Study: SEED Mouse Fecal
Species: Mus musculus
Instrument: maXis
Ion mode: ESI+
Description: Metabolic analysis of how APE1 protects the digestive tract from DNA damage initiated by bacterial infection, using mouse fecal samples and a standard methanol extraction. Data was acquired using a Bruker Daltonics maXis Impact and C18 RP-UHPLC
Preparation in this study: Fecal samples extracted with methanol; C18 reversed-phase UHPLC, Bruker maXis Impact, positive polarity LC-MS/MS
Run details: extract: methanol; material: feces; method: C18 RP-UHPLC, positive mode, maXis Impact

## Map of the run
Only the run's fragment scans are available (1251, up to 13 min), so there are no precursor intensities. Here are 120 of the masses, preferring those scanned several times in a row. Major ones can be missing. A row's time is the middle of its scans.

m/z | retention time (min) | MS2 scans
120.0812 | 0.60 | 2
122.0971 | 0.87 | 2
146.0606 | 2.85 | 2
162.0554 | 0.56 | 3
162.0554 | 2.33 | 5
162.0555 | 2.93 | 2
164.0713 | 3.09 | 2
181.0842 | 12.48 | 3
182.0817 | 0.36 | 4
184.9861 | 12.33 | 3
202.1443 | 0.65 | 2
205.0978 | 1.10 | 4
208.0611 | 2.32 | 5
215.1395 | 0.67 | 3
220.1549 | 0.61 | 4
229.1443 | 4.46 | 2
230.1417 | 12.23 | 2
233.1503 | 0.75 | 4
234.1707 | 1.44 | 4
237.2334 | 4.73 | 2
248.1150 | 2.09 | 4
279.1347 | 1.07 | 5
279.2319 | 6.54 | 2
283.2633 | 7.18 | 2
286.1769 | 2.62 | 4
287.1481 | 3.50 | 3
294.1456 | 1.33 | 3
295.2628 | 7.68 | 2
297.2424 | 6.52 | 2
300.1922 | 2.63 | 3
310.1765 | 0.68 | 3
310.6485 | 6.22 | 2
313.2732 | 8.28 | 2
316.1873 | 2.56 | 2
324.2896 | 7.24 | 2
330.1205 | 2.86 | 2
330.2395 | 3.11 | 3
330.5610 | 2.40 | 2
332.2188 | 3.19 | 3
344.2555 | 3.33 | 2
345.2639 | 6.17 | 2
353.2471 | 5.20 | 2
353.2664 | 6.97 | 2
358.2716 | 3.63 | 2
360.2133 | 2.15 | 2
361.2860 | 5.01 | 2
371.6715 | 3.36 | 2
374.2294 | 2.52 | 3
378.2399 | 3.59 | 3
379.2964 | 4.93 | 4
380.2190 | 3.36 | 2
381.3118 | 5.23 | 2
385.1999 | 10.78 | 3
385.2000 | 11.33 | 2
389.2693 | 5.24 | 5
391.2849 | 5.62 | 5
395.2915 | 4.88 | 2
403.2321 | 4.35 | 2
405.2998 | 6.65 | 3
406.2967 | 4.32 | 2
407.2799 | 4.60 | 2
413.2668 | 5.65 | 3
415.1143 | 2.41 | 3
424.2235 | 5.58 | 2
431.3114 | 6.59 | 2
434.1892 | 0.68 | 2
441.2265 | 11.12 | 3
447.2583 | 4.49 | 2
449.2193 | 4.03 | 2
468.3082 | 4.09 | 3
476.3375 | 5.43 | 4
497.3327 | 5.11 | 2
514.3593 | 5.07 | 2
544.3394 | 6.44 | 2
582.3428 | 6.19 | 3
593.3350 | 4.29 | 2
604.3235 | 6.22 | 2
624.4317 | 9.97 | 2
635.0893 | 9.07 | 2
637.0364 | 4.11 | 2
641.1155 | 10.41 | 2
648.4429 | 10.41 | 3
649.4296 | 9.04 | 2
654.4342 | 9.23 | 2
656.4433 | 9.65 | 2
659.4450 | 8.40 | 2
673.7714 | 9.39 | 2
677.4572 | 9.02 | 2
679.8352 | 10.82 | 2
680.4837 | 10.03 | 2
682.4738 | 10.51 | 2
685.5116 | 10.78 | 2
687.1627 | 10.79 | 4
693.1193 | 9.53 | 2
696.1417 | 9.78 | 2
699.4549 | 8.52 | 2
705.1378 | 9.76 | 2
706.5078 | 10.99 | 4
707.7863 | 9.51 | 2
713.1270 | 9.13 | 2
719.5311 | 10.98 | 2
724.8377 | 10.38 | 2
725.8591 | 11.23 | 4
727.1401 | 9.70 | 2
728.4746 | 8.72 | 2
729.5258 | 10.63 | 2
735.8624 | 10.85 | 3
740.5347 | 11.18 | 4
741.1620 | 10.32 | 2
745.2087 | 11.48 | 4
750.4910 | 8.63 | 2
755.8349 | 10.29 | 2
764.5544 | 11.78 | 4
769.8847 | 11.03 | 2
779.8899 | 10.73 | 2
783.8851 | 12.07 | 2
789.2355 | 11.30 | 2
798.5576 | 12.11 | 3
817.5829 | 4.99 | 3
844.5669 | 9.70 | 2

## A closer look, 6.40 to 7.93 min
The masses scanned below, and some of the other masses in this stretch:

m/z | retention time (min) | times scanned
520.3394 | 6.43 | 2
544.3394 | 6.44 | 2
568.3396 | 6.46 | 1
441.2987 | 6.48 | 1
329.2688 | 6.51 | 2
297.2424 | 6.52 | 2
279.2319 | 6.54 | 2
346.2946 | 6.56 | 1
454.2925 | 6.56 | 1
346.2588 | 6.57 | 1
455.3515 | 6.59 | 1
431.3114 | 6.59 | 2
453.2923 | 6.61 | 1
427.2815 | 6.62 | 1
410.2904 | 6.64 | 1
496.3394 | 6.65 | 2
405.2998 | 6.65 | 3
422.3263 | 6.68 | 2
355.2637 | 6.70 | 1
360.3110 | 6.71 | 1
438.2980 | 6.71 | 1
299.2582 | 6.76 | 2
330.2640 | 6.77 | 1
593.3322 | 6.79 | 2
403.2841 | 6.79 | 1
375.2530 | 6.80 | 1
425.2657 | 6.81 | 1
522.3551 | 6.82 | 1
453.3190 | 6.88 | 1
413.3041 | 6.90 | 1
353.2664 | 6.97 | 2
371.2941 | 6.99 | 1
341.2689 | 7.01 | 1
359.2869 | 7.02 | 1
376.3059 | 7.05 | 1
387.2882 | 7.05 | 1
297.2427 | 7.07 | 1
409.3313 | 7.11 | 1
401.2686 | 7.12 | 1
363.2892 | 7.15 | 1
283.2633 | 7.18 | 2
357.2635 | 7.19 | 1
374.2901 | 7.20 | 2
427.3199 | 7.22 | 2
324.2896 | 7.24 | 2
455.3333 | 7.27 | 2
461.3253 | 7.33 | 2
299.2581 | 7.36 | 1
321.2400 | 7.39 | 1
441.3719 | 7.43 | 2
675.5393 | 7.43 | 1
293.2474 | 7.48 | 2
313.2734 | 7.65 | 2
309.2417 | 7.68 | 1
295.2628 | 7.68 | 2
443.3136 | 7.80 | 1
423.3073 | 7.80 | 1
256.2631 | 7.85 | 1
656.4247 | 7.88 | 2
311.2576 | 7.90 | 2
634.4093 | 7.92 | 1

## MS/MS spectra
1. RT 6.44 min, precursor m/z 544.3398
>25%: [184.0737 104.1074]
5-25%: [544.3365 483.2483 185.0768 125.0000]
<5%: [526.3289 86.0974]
Fragments: 184.0737 C5H15NO4P+, 125.0000 C2H6O4P+, 104.1074 C5H14NO+, 86.0974 C5H12N+. Likely the lipid LPC 20:4 (C28H50NO7P, [M+H]+).

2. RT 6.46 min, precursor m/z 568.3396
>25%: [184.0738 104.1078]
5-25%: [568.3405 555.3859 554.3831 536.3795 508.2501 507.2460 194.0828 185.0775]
Likely the lipid LPC 22:6 (C30H50NO7P, [M+H]+). A better scan would help confirm this.

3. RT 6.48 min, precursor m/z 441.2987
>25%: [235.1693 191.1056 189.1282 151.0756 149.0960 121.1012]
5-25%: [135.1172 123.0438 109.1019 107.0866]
Tentative composition C28H41O4+. A better scan would help confirm this.
Possible structures for C28H40O4 [M+H]+ (probability):
  16% 13'-carboxy-gamma-tocotrienol, CC(=CCCC(C)=CCCC1(C)CCc2cc(O)c(C)c(C)c2O1)CCC=C(C)C(=O)O
  5% COc1cc(C)c(O)c(CC=C(C)CC(=O)C=C(C)CCCC(C)C(=O)CC=C(C)C)c1
  4% COc1cc(C)c(O)c(CC=C(C)CC(O)C=C(C)CCC=C(C)C(=O)CC=C(C)C)c1
  3% COc1c(C)cc(O)cc1CC=C(C)CC(=O)CC1(C)CCCC1(C)C(=O)CC=C(C)C
  72% not listed

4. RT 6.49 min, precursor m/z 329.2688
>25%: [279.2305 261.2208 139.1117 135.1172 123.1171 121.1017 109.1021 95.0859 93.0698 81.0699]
Fragment formulas: 261.2208 C18H29O+, 121.1017 C9H13+, 95.0859 C7H11+. Likely formula C19H36O4 ([M+H]+, ion C19H37O4+).

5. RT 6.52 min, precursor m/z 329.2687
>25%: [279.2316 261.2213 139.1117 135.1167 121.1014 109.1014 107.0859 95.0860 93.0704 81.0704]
Assigned ions: 279.2316 C18H31O2+, 95.0860 C7H11+. A weak lead: FA 18:1;O2 methyl ester, C19H36O4, [M+H]+.

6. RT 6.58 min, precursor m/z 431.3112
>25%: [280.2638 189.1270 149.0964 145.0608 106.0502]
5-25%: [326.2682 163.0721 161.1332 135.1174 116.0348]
Assigned product ions: 280.2638 C18H34NO+, 189.1270 C13H17O+, 163.0721 C5H11N2O4+, 149.0964 C10H13O+, 145.0608 C5H9N2O3+, 106.0502 C3H8NO3+. [M+H]+ of C22H42N2O6; a weak lead is N-3-hydroxy-13-methyl-hexadecanoyl glycyl-serine, CC(C)CCCCCCCCCCCC(O)CC(=O)NCC(=O)NC(CO)C(=O)O or something close to it.

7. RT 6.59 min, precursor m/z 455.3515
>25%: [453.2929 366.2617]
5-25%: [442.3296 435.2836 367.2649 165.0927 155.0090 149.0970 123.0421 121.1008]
Assigned product ions: 165.0927 C10H13O2+, 149.0970 C10H13O+, 121.1008 C9H13+. Ion formula C30H47O3+; adduct and structure open. Some main peaks are unassigned, so the spectrum may be mixed.

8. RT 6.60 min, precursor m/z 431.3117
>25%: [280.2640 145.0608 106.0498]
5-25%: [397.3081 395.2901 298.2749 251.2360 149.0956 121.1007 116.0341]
Mass differences fit 2 H2O to 395.2901. Fragments: 145.0608 C5H9N2O3+, 106.0498 C3H8NO3+. [M+H]+ of C22H42N2O6; a weak lead is N-3-hydroxy-13-methyl-hexadecanoyl glycyl-serine, CC(C)CCCCCCCCCCCC(O)CC(=O)NCC(=O)NC(CO)C(=O)O or something close to it.

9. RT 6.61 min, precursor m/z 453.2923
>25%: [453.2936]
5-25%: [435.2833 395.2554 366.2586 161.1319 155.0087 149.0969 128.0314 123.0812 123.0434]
Comes out with scan 6, and together they fit one molecule, C22H42N2O6, as [M+H]+ there and [M+Na]+ here. So this ion is probably C22H42N2NaO6+.

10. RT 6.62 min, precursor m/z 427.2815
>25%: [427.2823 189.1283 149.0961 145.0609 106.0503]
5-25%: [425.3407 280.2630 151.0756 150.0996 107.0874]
[M+Na]+ of C25H40O4; probably methyl (3alpha)-3-hydroxy-12-oxocholan-24-oate, COC(=O)CCC(C)C1CCC2C3CCC4CC(O)CCC4(C)C3CC(=O)C12C or a near isomer. Likely class: Steroids and steroid derivatives. Another ion of the same compound would help confirm this.

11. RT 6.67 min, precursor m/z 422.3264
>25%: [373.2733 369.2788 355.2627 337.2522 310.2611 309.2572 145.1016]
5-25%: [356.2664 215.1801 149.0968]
Comes out with scan 10, and the two masses fit one molecule, C25H40O4, as [M+Na]+ there and [M+NH4]+ here. Peaks explained: 355.2627 C24H35O2+, 309.2572 C23H33+. [M+NH4]+ of C25H40O4; probably methyl (3alpha)-3-hydroxy-12-oxocholan-24-oate, COC(=O)CCC(C)C1CCC2C3CCC4CC(O)CCC4(C)C3CC(=O)C12C or a near isomer.
Possible structures for C25H40O4 [M+NH4]+ (probability):
  35% methyl (3alpha)-3-hydroxy-12-oxocholan-24-oate, COC(=O)CCC(C)C1CCC2C3CCC4CC(O)CCC4(C)C3CC(=O)C12C
  9% COC1CCC2(C)C(CCC3C2CC(=O)C2(C)C(C(C)CCC(=O)O)CCC32)C1
  3% COC(=O)CCC(C)C1CCC2C3CCC4CCCCC4(C)C3C(O)C(=O)C12C
  53% not listed

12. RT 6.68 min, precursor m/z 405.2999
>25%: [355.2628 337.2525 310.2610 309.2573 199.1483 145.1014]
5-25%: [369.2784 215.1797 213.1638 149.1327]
Appears at about the same time as scan 10, and the two masses fit one molecule, C25H40O4, as [M+Na]+ there and [M+H]+ here. methyl (3alpha)-3-hydroxy-12-oxocholan-24-oate, C25H40O4, [M+H]+, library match (level 2). SMILES COC(=O)CCC(C)C1CCC2C3CCC4CC(O)CCC4(C)C3CC(=O)C12C

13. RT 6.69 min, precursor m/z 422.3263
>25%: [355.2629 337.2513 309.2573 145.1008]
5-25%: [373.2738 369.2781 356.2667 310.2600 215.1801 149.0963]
Comes out with scan 10, and together they fit one molecule, C25H40O4, as [M+Na]+ there and [M+NH4]+ here. Assigned ions: 355.2629 C24H35O2+, 337.2513 C24H33O+, 309.2573 C23H33+, 145.1008 C11H13+. [M+NH4]+ of C25H40O4; probably methyl (3alpha)-3-hydroxy-12-oxocholan-24-oate, COC(=O)CCC(C)C1CCC2C3CCC4CC(O)CCC4(C)C3CC(=O)C12C or a near isomer.
Possible structures for C25H40O4 [M+NH4]+ (probability):
  35% methyl (3alpha)-3-hydroxy-12-oxocholan-24-oate, COC(=O)CCC(C)C1CCC2C3CCC4CC(O)CCC4(C)C3CC(=O)C12C
  9% COC1CCC2(C)C(CCC3C2CC(=O)C2(C)C(C(C)CCC(=O)O)CCC32)C1
  3% COC(=O)CCC(C)C1CCC2C3CCC4CCCCC4(C)C3C(O)C(=O)C12C
  53% not listed

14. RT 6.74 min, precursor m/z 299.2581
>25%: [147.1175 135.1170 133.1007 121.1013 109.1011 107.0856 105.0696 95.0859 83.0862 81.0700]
Fragment formulas: 147.1175 C11H15+, 135.1170 C10H15+, 121.1013 C9H13+, 109.1011 C8H13+, 95.0859 C7H11+, 81.0700 C6H9+. A weak lead: FA 18:1;O, C18H34O3, [M+H]+.

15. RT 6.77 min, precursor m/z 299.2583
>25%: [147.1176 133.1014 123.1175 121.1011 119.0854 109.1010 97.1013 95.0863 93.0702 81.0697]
Fragment formulas: 119.0854 C9H11+, 109.1010 C8H13+, 95.0863 C7H11+. A weak lead: FA 18:1;O, C18H34O3, [M+H]+.

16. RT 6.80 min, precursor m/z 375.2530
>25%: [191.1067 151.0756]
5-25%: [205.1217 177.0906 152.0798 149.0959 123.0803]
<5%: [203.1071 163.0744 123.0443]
Fragments: 191.1067 C12H15O2+, 177.0906 C11H13O2+, 151.0756 C9H11O2+, 123.0803 C8H11O+. [M+H]+ of C23H34O4; best candidate, uncertain: CC(=CCCC1(C)CCc2cc(O)c(C)c(C)c2O1)CCCC(C)C(=O)O.
Possible structures for C23H34O4 [M+H]+ (probability):
  58% CC(=CCCC1(C)CCc2cc(O)c(C)c(C)c2O1)CCCC(C)C(=O)O
  42% not listed

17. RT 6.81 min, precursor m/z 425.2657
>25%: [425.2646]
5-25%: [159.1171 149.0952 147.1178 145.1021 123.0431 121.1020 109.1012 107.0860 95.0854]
Fragments with one fitting formula: 159.1171 C12H15+, 147.1178 C11H15+, 145.1021 C11H13+, 121.1020 C9H13+, 109.1012 C8H13+. No confident formula. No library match. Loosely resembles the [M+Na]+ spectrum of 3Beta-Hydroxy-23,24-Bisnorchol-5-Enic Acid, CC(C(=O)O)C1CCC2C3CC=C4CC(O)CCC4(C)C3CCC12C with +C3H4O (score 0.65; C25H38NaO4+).

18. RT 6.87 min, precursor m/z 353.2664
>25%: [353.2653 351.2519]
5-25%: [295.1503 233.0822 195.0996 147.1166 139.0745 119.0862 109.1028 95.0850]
Fragments with one fitting formula: 119.0862 C9H11+. No confident formula. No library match.

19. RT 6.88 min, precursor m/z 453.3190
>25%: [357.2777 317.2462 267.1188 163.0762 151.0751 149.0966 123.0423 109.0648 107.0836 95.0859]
Tentative composition C24H46NaO6+. A better scan would help confirm this.
Possible structures for C24H46O6 [M+Na]+ (probability):
  20% Sorbitan stearate, CCCCCCCCCCCCCCCCCC(=O)OCC(O)C1OCC(O)C1O
  80% not listed

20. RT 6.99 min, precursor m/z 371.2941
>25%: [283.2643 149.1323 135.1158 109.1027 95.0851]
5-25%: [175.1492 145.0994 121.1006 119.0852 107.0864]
Peaks explained: 283.2643 C18H35O2+, 149.1323 C11H17+, 95.0851 C7H11+. Ion formula C25H39O2+; adduct and structure open. Likely class: Steroids and steroid derivatives.
Possible structures (probability):
  20% COC(=O)CCC(C)C1CCC2C3CCC4C=CCCC4(C)C3CC(O)C12C as [M+H-H2O]+
  9% BIDD:PXR0105, COC(=O)CCC(C)C1CCC2C3CCC4CC(=O)CCC4(C)C3CCC12C as [M+H-H2O]+
  5% COC(=O)CCC(C)C1CCC2C3CCC4C=CCCC4(C)C3C=CC12C as [M+H]+
  4% COC1CC2C(CCC3CC(O)CCC32C)C2CCC(C(C)CCC(=O)O)C12C as [M+H-2H2O]+
  4% COC1CCC2(C)C(C1)CC(O)C1C2CCC2(C)C(C(C)CCC(=O)O)CCC12 as [M+H-2H2O]+
  58% not listed

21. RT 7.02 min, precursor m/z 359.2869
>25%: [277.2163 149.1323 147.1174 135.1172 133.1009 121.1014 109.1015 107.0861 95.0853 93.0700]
Fragments with one fitting formula: 147.1174 C11H15+, 135.1172 C10H15+, 121.1014 C9H13+, 109.1015 C8H13+, 107.0861 C8H11+. No confident formula. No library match.

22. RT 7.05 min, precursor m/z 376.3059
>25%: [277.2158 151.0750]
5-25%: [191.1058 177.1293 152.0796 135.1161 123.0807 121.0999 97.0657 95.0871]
Formula candidates: C20H42NO5+ 0.55. The first would be C20H38O5 as [M+NH4]+. Assuming C20H42NO5+: fragment formulas: 277.2158 C18H29O2+, 151.0750 C9H11O2+, 123.0807 C8H11O+. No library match.

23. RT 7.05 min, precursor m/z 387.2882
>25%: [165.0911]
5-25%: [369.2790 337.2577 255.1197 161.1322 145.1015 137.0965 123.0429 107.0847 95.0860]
Mass differences fit H2O to 369.2790. Tentative composition C25H39O3+. A better scan would help confirm this.

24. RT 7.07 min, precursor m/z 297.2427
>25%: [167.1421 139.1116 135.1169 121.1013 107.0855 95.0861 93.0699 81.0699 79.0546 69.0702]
Ion formula C18H33O3+; adduct and structure open. A better scan would help confirm this.

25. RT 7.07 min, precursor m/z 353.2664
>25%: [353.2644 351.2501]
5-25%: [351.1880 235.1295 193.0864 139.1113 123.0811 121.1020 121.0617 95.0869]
Fragments with one fitting formula: 121.1020 C9H13+, 95.0869 C7H11+. No confident formula. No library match.

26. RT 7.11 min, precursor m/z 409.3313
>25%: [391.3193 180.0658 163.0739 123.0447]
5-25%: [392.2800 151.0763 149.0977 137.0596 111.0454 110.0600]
Mass differences fit H2O to 391.3193. Assigned ions: 391.3193 C25H43O3+, 123.0447 C7H7O2+. Tentative composition C25H45O4+.
Possible structures for C25H44O4 [M+H]+ (probability):
  9% 3-(5,5-diheptoxypentyl)benzene-1,2-diol, CCCCCCCOC(CCCCc1cccc(O)c1O)OCCCCCCC
  4% 3-(3,3-dioctoxypropyl)benzene-1,2-diol, CCCCCCCCOC(CCc1cccc(O)c1O)OCCCCCCCC
  87% not listed

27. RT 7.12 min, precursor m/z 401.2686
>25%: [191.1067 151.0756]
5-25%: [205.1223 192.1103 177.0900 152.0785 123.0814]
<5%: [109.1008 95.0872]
[M+H]+ of C25H36O4; best candidate, uncertain: 11'-carboxy-gamma-tocotrienol, CC(=CCCC1(C)CCc2cc(O)c(C)c(C)c2O1)CCC=C(C)CCC(=O)O.
Possible structures for C25H36O4 [M+H]+ (probability):
  56% 11'-carboxy-gamma-tocotrienol, CC(=CCCC1(C)CCc2cc(O)c(C)c(C)c2O1)CCC=C(C)CCC(=O)O
  44% not listed

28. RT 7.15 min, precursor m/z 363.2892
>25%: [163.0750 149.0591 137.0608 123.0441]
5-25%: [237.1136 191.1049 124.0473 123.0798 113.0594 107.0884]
Ion formula C23H39O3+; adduct and structure open. A better scan would help confirm this.

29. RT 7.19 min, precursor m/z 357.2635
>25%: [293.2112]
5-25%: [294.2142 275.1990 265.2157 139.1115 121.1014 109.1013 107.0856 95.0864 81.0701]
Assigned ions: 293.2112 C18H29O3+, 265.2157 C17H29O2+, 121.1014 C9H13+, 109.1013 C8H13+. Likely formula C20H36O5 ([M+H]+, ion C20H37O5+).
Possible structures for C20H36O5 [M+H]+ (probability):
  9% dimethyl 9-oxooctadecanedioate, COC(=O)CCCCCCCCC(=O)CCCCCCCC(=O)OC
  6% CCOC(=O)CCCCCCCC(=O)CCCCCCCCC(=O)O (in silico)
  85% not listed

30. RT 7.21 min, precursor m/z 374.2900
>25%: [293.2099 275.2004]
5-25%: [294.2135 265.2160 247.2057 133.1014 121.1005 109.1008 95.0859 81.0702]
Appears at about the same time as scan 29, and together they fit one molecule, C20H36O5, as [M+H]+ there and [M+NH4]+ here. So this ion is probably C20H40NO5+.

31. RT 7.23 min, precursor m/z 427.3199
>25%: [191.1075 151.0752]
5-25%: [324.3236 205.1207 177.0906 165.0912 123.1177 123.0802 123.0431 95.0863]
Ion formula C28H43O3+; adduct and structure open. A better scan would help confirm this.

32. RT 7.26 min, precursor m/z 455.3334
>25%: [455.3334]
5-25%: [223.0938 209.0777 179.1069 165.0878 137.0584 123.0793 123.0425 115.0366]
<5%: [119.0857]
Tentative composition C24H48NaO6+. A better scan would help confirm this.

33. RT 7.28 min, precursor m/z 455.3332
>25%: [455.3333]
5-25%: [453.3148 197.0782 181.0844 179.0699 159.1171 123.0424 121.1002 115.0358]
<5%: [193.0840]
Tentative composition C24H48NaO6+. A better scan would help confirm this.

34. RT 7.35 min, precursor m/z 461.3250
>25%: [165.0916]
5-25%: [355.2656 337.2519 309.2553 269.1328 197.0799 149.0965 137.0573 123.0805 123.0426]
Likely formula C28H44O5 ([M+H]+, ion C28H45O5+). A better scan would help confirm this.
Possible structures (probability):
  9% CC(CCC(=O)OCCOCCO)C1CCC2C3CCC4CC(O)CCC4(C)C3CC(=O)C12C as [M+H-H2O]+ (in silico)
  8% CCOC(=O)C1CCC2(C)C(CCC3C2CC(=O)C2(C)C(C(C)CCC(=O)OC)CCC32)C1 as [M+H]+
  7% CC(CCC(=O)OCC=CCO)C1CCC2C3CCC4CC(O)CCC4(C)C3CC(=O)C12C as [M+H]+
  3% CCOC(=O)CCC(C)C1CCC2C3CCC4CC(OC(C)=O)CCC4(C)C3CC(=O)C12C as [M+H]+
  73% not listed

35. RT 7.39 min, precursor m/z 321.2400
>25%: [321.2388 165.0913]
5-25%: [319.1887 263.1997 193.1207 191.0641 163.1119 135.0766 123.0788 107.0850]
Assigned product ions: 193.1207 C10H18NaO2+, 123.0788 C6H12NaO+. Tentative composition C18H34NaO3+.

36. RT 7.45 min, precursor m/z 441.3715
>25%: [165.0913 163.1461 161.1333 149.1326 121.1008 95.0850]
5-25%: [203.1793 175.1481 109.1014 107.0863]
Ion formula C30H49O2+; adduct and structure open. A better scan would help confirm this.

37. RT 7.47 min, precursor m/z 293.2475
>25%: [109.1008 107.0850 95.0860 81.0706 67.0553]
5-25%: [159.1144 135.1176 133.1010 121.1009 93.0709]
Fragments: 95.0860 C7H11+, 81.0706 C6H9+. A weak lead: FA 18:3 methyl ester, C19H32O2, [M+H]+.

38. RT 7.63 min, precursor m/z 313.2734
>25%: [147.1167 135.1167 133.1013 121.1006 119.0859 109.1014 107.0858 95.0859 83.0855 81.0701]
Peaks explained: 135.1167 C10H15+, 109.1014 C8H13+, 95.0859 C7H11+, 81.0701 C6H9+. Likely formula C19H36O3 ([M+H]+, ion C19H37O3+).

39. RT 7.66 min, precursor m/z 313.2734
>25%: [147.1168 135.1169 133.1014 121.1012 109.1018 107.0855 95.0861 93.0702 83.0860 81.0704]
Assigned ions: 133.1014 C10H13+, 109.1018 C8H13+, 107.0855 C8H11+, 95.0861 C7H11+, 93.0702 C7H9+, 81.0704 C6H9+. Tentative composition C19H37O3+.

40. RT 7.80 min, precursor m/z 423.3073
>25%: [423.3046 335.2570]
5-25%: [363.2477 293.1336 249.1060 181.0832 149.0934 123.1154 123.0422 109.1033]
No confident formula. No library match.

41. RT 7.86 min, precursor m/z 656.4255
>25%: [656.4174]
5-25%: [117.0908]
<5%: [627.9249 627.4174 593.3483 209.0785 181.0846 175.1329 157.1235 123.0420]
Fragments with one fitting formula: 157.1235 C9H17O2+. No confident formula. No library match.

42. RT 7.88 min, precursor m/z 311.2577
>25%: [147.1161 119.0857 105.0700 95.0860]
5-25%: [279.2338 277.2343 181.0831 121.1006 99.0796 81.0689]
Fragment formulas: 119.0857 C9H11+, 105.0700 C8H9+, 95.0860 C7H11+. Ion formula C19H35O3+; adduct and structure open.

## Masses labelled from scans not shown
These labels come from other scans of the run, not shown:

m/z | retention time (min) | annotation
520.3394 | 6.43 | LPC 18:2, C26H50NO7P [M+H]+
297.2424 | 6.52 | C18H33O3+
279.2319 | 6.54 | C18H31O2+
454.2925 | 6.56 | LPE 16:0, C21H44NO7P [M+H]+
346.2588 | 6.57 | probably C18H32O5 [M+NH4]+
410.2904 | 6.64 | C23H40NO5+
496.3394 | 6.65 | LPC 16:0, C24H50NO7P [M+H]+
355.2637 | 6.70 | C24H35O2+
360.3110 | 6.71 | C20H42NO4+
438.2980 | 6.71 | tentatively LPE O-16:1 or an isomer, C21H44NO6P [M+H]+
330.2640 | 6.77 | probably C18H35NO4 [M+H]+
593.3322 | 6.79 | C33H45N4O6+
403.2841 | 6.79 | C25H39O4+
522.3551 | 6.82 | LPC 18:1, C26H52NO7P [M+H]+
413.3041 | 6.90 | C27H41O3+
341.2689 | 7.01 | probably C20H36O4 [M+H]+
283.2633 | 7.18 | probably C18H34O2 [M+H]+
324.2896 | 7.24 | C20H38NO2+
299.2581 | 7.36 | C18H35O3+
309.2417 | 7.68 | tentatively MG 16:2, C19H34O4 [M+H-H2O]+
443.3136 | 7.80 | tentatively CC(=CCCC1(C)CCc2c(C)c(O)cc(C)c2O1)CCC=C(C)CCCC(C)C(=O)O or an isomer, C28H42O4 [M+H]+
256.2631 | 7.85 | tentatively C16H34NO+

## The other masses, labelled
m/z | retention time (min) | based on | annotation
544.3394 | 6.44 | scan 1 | likely LPC 20:4, C28H50NO7P [M+H]+
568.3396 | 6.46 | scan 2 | likely LPC 22:6, C30H50NO7P [M+H]+
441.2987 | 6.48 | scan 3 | tentatively C28H41O4+
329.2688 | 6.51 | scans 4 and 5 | tentatively FA 18:1;O2 methyl ester, C19H36O4 [M+H]+
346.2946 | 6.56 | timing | probably [M+NH4]+ of the molecule that gives 329.2688 (tentatively FA 18:1;O2 methyl ester)
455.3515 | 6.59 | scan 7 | probably C30H47O3+ (the spectrum may be mixed)
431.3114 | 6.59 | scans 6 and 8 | tentatively N-3-hydroxy-13-methyl-hexadecanoyl glycyl-serine or an isomer, C22H42N2O6 [M+H]+
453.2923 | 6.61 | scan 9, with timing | probably [M+Na]+ of the molecule that gives 431.3114 (C22H42N2O6)
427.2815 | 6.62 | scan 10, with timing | probably [M+Na]+ of the molecule that gives 405.2998 (C25H40O4)
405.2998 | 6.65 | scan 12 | putatively methyl (3alpha)-3-hydroxy-12-oxocholan-24-oate, C25H40O4 [M+H]+
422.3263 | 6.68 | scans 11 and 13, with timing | probably [M+NH4]+ of the molecule that gives 405.2998 (C25H40O4)
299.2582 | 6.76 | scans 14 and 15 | tentatively FA 18:1;O, C18H34O3 [M+H]+
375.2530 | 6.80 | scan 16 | tentatively CC(=CCCC1(C)CCc2cc(O)c(C)c(C)c2O1)CCCC(C)C(=O)O, C23H34O4 [M+H]+
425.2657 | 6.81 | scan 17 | unknown
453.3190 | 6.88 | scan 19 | tentatively C24H46NaO6+
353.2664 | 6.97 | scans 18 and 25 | unknown
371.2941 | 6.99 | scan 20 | C25H39O2+
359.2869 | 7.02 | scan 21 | unknown
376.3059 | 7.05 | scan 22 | unknown
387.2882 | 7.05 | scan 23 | tentatively C25H39O3+
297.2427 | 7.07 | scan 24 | probably C18H33O3+
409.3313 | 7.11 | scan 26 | tentatively C25H45O4+
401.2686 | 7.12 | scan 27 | tentatively 11'-carboxy-gamma-tocotrienol, C25H36O4 [M+H]+
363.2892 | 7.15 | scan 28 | probably C23H39O3+
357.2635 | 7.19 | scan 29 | probably C20H36O5 [M+H]+
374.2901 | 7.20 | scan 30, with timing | probably [M+NH4]+ of the molecule that gives 357.2635 (C20H36O5)
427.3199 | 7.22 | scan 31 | probably C28H43O3+
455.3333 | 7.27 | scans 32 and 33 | tentatively C24H48NaO6+
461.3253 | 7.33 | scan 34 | probably C28H44O5 [M+H]+
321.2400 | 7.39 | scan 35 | tentatively C18H34NaO3+
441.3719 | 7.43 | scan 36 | probably C30H49O2+
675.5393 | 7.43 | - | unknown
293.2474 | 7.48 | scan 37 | tentatively FA 18:3 methyl ester, C19H32O2 [M+H]+
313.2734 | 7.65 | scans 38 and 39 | probably C19H36O3 [M+H]+
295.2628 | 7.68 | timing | probably [M+H-H2O]+ of the molecule that gives 313.2734 (C19H36O3)
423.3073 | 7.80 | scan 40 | unknown
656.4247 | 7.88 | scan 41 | unknown
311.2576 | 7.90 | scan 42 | C19H35O3+
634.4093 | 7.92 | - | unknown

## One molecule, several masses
- At 6.51 min, 2 masses probably come from one molecule, tentatively FA 18:1;O2 methyl ester (C19H36O4): 329.2688 [M+H]+ and 346.2946 [M+NH4]+.
- At 6.59 min, 2 masses probably come from one molecule, tentatively N-3-hydroxy-13-methyl-hexadecanoyl glycyl-serine or an isomer (C22H42N2O6): 431.3114 [M+H]+ and 453.2923 [M+Na]+.
- At 6.65 min, 3 masses probably come from one molecule, putatively methyl (3alpha)-3-hydroxy-12-oxocholan-24-oate (C25H40O4): 405.2998 [M+H]+, 427.2815 [M+Na]+ and 422.3263 [M+NH4]+.
- At 7.19 min, 2 masses probably come from one molecule, C20H36O5: 357.2635 [M+H]+ and 374.2901 [M+NH4]+.
- At 7.65 min, 2 masses probably come from one molecule, C19H36O3: 313.2734 [M+H]+ and 295.2628 [M+H-H2O]+.